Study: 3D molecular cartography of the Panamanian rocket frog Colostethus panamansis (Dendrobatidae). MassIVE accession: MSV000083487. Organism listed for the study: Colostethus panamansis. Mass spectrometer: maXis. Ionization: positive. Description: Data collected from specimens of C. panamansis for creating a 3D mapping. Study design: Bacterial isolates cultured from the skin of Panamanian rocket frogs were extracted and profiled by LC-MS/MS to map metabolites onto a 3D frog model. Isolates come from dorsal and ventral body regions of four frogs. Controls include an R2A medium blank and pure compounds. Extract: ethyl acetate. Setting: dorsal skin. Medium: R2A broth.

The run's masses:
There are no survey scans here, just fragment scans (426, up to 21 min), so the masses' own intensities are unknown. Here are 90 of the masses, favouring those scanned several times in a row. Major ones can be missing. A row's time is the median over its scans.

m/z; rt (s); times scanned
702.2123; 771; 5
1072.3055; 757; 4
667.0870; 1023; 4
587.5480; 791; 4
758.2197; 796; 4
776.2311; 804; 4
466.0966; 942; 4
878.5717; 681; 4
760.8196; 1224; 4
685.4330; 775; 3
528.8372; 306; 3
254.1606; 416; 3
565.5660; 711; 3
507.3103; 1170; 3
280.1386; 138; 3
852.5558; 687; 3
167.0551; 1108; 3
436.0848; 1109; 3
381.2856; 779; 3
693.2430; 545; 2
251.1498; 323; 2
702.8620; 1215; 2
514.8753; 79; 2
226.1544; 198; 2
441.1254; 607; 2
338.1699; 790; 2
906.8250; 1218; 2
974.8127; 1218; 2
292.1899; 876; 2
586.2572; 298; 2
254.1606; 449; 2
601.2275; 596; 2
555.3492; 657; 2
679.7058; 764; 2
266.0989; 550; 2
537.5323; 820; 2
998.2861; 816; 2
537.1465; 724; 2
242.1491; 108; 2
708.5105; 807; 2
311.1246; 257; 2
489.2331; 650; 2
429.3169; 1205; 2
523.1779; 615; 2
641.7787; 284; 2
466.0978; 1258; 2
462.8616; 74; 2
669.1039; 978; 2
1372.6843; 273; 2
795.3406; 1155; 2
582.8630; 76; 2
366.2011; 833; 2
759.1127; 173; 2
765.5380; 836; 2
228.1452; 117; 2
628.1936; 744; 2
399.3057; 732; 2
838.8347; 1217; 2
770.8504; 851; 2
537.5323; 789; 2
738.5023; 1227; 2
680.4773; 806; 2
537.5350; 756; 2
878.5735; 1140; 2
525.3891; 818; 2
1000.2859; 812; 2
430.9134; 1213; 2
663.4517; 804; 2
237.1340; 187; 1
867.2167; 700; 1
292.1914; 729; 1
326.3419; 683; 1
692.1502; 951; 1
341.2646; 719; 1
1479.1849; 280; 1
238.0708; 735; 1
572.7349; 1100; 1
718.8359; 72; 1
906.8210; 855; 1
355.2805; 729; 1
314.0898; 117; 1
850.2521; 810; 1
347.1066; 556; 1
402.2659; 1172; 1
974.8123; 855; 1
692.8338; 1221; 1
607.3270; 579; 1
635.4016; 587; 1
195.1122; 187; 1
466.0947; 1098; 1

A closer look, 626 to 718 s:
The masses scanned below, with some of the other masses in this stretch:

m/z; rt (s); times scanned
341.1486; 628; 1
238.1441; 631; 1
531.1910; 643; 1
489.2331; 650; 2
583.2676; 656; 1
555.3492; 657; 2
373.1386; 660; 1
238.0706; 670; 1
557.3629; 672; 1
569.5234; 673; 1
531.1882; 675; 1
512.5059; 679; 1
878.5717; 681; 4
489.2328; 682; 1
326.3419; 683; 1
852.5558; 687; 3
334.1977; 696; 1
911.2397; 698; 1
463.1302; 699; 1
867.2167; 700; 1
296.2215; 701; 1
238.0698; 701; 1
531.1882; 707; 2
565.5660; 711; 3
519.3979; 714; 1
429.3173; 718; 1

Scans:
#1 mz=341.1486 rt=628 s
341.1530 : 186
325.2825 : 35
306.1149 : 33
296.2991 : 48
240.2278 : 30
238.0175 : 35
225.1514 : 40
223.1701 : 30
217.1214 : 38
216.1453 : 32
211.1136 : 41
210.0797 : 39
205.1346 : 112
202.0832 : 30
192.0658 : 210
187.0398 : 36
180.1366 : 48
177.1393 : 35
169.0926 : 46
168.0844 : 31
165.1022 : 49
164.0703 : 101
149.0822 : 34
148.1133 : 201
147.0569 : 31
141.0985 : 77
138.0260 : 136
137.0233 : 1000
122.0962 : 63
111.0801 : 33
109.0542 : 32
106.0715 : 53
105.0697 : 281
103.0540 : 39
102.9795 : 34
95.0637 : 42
Likely formula C19H20N2O4 ([M+H]+, ion C19H21N2O4+). Class: Carboxylic acids and derivatives.
Assigned peaks: 341.1530 C19H21N2O4+ (precursor); 211.1136 C15H15O+ (loss of C4H6N2O3); 205.1346 C12H17N2O+ (loss of C7H4O3); 192.0658 C10H10NO3+ (loss of C9H11NO); 165.1022 C9H13N2O+ (loss of C10H8O3); 164.0703 C9H10NO2+ (loss of C10H11NO2); 148.1133 C10H14N+ (loss of C9H7NO4); 137.0233 C7H5O3+; 122.0962 C8H12N+; 105.0697 C8H9+

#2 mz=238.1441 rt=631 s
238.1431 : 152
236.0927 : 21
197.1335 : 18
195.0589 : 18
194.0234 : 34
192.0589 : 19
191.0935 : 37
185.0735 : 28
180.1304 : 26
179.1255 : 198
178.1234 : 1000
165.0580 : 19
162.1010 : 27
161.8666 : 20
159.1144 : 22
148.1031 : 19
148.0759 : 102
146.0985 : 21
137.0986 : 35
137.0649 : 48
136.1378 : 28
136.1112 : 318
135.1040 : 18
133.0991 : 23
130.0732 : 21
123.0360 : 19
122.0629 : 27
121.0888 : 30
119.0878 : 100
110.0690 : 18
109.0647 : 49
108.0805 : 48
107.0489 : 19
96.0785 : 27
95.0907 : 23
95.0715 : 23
Likely formula C13H19NO3 ([M+H]+, ion C13H20NO3+).
Assigned peaks: 238.1431 C13H20NO3+ (precursor); 178.1234 C11H16NO+ (loss of C2H4O2); 148.0759 C9H10NO+ (loss of C4H10O2); 136.1112 C9H14N+ (loss of C4H6O3); 109.0647 C7H9O+ (loss of C6H11NO2); 108.0805 C7H10N+ (loss of C6H10O3)

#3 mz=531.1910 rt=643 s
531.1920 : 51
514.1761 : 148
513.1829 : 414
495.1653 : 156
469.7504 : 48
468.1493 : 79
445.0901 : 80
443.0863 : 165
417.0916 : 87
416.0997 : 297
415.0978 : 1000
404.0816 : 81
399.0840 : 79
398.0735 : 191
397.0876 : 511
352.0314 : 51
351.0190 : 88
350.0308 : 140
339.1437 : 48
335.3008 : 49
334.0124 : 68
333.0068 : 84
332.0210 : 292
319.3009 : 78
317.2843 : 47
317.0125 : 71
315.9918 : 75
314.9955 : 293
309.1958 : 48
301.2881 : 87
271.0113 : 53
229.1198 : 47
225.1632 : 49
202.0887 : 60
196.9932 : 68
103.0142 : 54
Mass differences fit H2O to 513.1829, 2 H2O to 495.1653. Formula candidates: C25H31N4O7S+ 0.19.

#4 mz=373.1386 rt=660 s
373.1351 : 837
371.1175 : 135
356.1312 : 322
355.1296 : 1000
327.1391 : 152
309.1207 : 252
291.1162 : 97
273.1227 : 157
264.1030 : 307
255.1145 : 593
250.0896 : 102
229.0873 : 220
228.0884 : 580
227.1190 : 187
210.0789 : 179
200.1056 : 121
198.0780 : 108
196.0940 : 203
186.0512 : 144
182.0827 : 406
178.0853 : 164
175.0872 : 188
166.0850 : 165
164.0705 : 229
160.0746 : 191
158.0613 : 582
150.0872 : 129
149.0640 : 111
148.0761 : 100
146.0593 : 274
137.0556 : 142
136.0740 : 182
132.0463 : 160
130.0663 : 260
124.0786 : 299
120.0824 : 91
Mass differences fit H2O to 355.1296, CH2O2 + H2O to 309.1207. Formula candidates: C19H21N2O6+ 0.83. If right, neutral C19H20N2O6, [M+H]+. Under C19H21N2O6+: assigned product ions: 355.1296 C19H19N2O5+, 291.1162 C18H15N2O2+, 273.1227 C15H17N2O3+, 264.1030 C17H14NO2+, 255.1145 C15H15N2O2+, 229.0873 C14H13O3+, 228.0884 C10H14NO5+, 227.1190 C14H15N2O+, 200.1056 C13H14NO+, 198.0780 C9H12NO4+, 182.0827 C9H12NO3+, 178.0853 C10H12NO2+, 175.0872 C10H11N2O+, 166.0850 C9H12NO2+, 164.0705 C9H10NO2+, 160.0746 C10H10NO+, 158.0613 C10H8NO+, 148.0761 C9H10NO+, 146.0593 C9H8NO+, 137.0556 C3H9N2O4+, 136.0740 C8H10NO+, 132.0463 C8H6NO+, 130.0663 C9H8N+, 120.0824 C8H10N+.

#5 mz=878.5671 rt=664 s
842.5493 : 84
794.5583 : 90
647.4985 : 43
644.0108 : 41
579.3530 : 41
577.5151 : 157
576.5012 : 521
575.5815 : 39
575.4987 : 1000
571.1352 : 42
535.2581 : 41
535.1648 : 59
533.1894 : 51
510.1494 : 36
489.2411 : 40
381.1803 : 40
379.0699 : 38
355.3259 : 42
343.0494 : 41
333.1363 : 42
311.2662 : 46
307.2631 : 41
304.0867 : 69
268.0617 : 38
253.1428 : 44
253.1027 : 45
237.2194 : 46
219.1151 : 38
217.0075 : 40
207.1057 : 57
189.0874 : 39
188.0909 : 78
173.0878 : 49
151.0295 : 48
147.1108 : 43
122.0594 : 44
Tentative composition C45H85NO13P+. A better scan would help confirm this.
Assigned peaks: 842.5493 C45H81NO11P+ (loss of 2 H2O); 579.3530 C25H56O12P+; 576.5012 C36H66NO4+; 307.2631 C20H35O2+; 253.1428 C14H21O4+; 253.1027 C20H13+; 237.2194 C16H29O+; 188.0909 C8H14NO4+; 122.0594 C7H8NO+

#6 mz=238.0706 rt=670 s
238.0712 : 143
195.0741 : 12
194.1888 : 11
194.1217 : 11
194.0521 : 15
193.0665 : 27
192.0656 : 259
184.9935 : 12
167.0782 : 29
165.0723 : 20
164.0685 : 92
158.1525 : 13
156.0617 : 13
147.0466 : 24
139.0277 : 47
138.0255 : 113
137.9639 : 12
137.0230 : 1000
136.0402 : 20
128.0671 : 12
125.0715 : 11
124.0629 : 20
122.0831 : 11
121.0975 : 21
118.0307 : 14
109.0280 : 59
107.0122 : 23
Likely formula C11H11NO5 ([M+H]+, ion C11H12NO5+). Class: Carboxylic acids and derivatives.
Assigned peaks: 238.0712 C11H12NO5+ (precursor); 192.0656 C10H10NO3+ (loss of CH2O2); 137.0230 C7H5O3+ (loss of C4H7NO2); 109.0280 C6H5O2+ (loss of C5H7NO3)

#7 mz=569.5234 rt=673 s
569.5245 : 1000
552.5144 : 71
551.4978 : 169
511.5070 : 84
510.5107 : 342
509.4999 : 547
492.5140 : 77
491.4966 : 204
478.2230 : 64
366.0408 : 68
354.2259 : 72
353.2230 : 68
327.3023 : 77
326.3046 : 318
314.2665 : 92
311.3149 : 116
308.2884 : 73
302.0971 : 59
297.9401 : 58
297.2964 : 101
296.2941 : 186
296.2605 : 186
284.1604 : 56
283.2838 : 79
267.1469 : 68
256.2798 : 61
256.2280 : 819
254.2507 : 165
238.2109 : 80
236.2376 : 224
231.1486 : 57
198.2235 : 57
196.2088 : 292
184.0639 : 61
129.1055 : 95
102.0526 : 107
Mass differences fit C2H4O2 to 509.4999. Formula candidates: C34H69N2O4+ 0.27.

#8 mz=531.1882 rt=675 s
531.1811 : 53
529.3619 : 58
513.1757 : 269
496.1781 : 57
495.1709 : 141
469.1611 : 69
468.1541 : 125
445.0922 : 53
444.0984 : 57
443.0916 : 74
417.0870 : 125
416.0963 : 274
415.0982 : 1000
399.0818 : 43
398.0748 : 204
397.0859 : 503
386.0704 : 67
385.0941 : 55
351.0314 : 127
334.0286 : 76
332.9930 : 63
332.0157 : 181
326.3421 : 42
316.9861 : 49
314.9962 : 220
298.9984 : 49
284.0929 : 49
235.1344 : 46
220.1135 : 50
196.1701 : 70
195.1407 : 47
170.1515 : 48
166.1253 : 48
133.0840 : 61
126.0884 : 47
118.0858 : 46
Mass differences fit H2O to 513.1757, 2 H2O to 495.1709.

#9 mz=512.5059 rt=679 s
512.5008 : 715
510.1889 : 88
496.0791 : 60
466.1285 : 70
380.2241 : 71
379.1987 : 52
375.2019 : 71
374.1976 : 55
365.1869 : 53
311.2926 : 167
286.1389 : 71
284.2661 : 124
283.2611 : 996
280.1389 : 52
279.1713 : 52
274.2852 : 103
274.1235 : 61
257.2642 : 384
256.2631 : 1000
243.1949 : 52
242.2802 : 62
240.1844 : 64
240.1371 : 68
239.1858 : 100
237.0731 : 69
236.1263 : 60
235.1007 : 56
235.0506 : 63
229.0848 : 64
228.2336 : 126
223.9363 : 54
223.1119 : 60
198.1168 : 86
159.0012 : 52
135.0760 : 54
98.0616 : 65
Ion formula C32H66NO3+; adduct and structure open.
Assigned peaks: 512.5008 C32H66NO3+ (precursor); 311.2926 C20H39O2+; 283.2611 C18H35O2+; 256.2631 C16H34NO+; 243.1949 C14H27O3+; 228.2336 C14H30NO+; 98.0616 C5H8NO+

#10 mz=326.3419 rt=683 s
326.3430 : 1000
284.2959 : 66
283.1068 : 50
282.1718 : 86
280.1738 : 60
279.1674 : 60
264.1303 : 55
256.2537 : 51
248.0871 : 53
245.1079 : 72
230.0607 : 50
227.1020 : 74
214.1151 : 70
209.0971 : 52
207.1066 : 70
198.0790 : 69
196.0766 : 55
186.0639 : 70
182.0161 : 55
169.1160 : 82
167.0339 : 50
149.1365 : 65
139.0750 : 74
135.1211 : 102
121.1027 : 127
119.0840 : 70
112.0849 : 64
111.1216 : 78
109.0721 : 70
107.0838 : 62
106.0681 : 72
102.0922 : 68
Tentative composition C21H44NO+.

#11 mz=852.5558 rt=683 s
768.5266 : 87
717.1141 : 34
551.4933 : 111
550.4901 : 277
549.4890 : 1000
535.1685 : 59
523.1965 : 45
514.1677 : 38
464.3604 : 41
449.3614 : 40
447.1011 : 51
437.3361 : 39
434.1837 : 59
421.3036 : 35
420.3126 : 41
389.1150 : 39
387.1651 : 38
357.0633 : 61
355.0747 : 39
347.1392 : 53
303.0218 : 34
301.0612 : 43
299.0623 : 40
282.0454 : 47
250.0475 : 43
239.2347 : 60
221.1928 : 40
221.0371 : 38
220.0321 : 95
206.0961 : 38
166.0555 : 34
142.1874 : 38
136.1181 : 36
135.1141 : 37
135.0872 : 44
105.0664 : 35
Tentatively the lipid PI 34:2 (C43H79O13P, [M+NH4]+). A better scan would help confirm this.
Assigned peaks: 549.4890 C35H65O4+; 420.3126 C25H42NO4+; 301.0612 C16H14O4P+; 239.2347 C16H31O+

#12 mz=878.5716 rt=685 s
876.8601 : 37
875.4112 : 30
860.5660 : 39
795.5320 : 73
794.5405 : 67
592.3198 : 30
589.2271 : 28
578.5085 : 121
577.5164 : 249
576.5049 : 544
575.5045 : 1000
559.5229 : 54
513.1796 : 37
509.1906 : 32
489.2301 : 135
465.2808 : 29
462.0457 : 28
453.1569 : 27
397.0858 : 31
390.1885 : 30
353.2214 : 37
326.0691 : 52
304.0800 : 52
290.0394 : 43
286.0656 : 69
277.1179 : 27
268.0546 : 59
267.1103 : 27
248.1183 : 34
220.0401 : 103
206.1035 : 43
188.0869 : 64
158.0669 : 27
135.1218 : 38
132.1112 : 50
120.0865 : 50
Likely formula C45H84NO13P ([M+H]+, ion C45H85NO13P+). Class: Glycerophospholipids.
Assigned peaks: 575.5045 C37H67O4+; 559.5229 C34H72O3P+; 206.1035 C8H16NO5+

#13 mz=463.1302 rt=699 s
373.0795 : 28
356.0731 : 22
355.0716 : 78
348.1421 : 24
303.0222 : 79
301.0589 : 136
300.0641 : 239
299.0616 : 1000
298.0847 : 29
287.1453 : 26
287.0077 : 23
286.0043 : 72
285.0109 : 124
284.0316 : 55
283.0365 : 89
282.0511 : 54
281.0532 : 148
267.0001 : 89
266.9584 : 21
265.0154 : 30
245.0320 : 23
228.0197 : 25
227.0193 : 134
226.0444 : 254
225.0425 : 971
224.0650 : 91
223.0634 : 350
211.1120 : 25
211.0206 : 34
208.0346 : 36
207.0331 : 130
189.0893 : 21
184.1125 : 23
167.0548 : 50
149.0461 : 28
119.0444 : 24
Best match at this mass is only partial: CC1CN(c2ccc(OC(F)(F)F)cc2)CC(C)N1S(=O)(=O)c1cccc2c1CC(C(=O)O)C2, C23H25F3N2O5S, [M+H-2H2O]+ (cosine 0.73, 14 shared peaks).

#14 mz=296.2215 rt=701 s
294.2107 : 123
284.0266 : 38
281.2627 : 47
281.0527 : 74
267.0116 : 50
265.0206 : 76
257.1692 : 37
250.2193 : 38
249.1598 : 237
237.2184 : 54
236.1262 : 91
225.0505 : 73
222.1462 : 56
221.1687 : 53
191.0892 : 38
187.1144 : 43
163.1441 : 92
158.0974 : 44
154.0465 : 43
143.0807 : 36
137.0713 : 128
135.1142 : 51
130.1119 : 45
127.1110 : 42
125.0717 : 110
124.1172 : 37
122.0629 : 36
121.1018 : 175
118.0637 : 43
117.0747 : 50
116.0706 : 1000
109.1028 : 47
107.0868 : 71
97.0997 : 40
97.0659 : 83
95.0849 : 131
Likely formula C17H29NO3 ([M+H]+, ion C17H30NO3+). Class: Carboxylic acids and derivatives.
Assigned peaks: 158.0974 C11H12N+; 127.1110 C8H15O+ (loss of C9H15NO2); 121.1018 C9H13+ (loss of C8H17NO3); 118.0637 C8H8N+; 116.0706 C5H10NO2+ (loss of C12H20O); 109.1028 C8H13+ (loss of C9H17NO3); 107.0868 C8H11+ (loss of C9H19NO3); 97.0997 C7H13+ (loss of C10H17NO3); 97.0659 C6H9O+ (loss of C11H21NO2); 95.0849 C7H11+

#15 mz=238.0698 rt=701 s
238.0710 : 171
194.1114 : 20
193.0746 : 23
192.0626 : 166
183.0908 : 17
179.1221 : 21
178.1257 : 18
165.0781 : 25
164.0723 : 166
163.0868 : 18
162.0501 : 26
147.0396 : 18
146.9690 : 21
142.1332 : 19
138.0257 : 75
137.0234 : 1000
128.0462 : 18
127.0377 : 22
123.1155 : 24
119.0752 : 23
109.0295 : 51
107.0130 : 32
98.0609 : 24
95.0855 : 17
Likely formula C11H11NO5 ([M+H]+, ion C11H12NO5+). Class: Carboxylic acids and derivatives.
Assigned peaks: 238.0710 C11H12NO5+ (precursor); 164.0723 C9H10NO2+ (loss of C2H2O3); 137.0234 C7H5O3+ (loss of C4H7NO2); 109.0295 C6H5O2+ (loss of C5H7NO3)

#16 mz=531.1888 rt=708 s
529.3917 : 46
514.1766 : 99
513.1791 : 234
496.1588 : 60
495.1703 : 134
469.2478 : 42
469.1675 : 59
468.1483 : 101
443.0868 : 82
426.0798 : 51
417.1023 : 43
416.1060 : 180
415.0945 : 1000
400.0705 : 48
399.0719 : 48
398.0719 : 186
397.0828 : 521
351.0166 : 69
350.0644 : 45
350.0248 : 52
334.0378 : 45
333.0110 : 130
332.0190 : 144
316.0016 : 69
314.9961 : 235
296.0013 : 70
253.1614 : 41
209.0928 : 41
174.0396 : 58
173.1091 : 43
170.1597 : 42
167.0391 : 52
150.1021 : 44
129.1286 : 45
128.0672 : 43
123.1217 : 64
Mass differences fit H2O to 513.1791, 2 H2O to 495.1703. Formula candidates: C25H28FN4O8+ 0.15.

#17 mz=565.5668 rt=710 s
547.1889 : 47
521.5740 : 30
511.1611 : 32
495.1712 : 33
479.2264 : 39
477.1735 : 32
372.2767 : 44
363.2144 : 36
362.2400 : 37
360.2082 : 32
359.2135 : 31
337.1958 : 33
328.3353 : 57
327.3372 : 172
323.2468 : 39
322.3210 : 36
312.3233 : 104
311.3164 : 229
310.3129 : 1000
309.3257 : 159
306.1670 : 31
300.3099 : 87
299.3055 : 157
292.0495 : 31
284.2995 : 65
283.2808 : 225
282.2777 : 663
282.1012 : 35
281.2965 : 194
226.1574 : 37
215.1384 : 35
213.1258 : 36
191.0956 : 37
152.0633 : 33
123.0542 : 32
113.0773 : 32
[M+H]+ of C36H72N2O2; a weak lead is N-[2-(hexadecanoylamino)ethyl]octadecanamide, CCCCCCCCCCCCCCCCCC(=O)NCCNC(=O)CCCCCCCCCCCCCCC or something close to it. Class: Fatty Acyls.
Possible structures for C36H72N2O2 [M+H]+ (probability): N-[2-(hexadecanoylamino)ethyl]octadecanamide, CCCCCCCCCCCCCCCCCC(=O)NCCNC(=O)CCCCCCCCCCCCCCC (48%); other (52%)
Assigned peaks: 327.3372 C20H43N2O+; 312.3233 C20H42NO+; 310.3129 C20H40NO+; 309.3257 C20H41N2+; 299.3055 C18H39N2O+; 282.2777 C18H36NO+; 281.2965 C18H37N2+

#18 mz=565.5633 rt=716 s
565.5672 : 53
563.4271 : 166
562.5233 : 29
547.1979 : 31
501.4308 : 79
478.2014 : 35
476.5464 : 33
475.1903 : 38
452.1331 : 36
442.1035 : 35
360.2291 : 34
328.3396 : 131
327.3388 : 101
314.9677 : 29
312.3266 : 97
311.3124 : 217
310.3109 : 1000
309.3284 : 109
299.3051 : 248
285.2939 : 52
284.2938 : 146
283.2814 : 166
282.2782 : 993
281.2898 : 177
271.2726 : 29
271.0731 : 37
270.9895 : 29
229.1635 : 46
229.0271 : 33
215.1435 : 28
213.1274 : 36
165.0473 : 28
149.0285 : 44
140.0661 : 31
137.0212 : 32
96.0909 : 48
[M+H]+ of C36H72N2O2; a weak lead is N-[2-(hexadecanoylamino)ethyl]octadecanamide, CCCCCCCCCCCCCCCCCC(=O)NCCNC(=O)CCCCCCCCCCCCCCC or something close to it. A better scan would help confirm this.
Assigned peaks: 565.5672 C36H73N2O2+ (precursor); 327.3388 C20H43N2O+; 312.3266 C20H42NO+; 310.3109 C20H40NO+; 309.3284 C20H41N2+; 299.3051 C18H39N2O+; 284.2938 C18H38NO+; 282.2782 C18H36NO+

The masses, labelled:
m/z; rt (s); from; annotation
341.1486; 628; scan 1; probably C19H20N2O4 [M+H]+
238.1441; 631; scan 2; probably C13H19NO3 [M+H]+
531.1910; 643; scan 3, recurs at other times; unlabelled (perhaps background, or a peak's tail)
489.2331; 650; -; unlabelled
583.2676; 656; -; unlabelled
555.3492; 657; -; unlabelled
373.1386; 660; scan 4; unlabelled
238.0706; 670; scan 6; probably C11H11NO5 [M+H]+
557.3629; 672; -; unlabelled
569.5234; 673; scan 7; unlabelled
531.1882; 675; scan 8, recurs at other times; unlabelled (perhaps background, or a peak's tail)
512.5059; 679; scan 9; C32H66NO3+
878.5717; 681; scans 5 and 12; probably C45H84NO13P [M+H]+
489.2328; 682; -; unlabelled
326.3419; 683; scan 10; tentatively C21H44NO+
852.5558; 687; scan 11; tentatively PI 34:2, C43H79O13P [M+NH4]+
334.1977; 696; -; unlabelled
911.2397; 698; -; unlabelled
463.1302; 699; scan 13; unlabelled
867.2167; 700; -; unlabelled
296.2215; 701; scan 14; probably C17H29NO3 [M+H]+
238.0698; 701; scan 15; probably C11H11NO5 [M+H]+
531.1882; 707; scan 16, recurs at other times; unlabelled (perhaps background, or a peak's tail)
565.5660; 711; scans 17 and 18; tentatively N-[2-(hexadecanoylamino)ethyl]octadecanamide or an isomer, C36H72N2O2 [M+H]+, usually a lab contaminant
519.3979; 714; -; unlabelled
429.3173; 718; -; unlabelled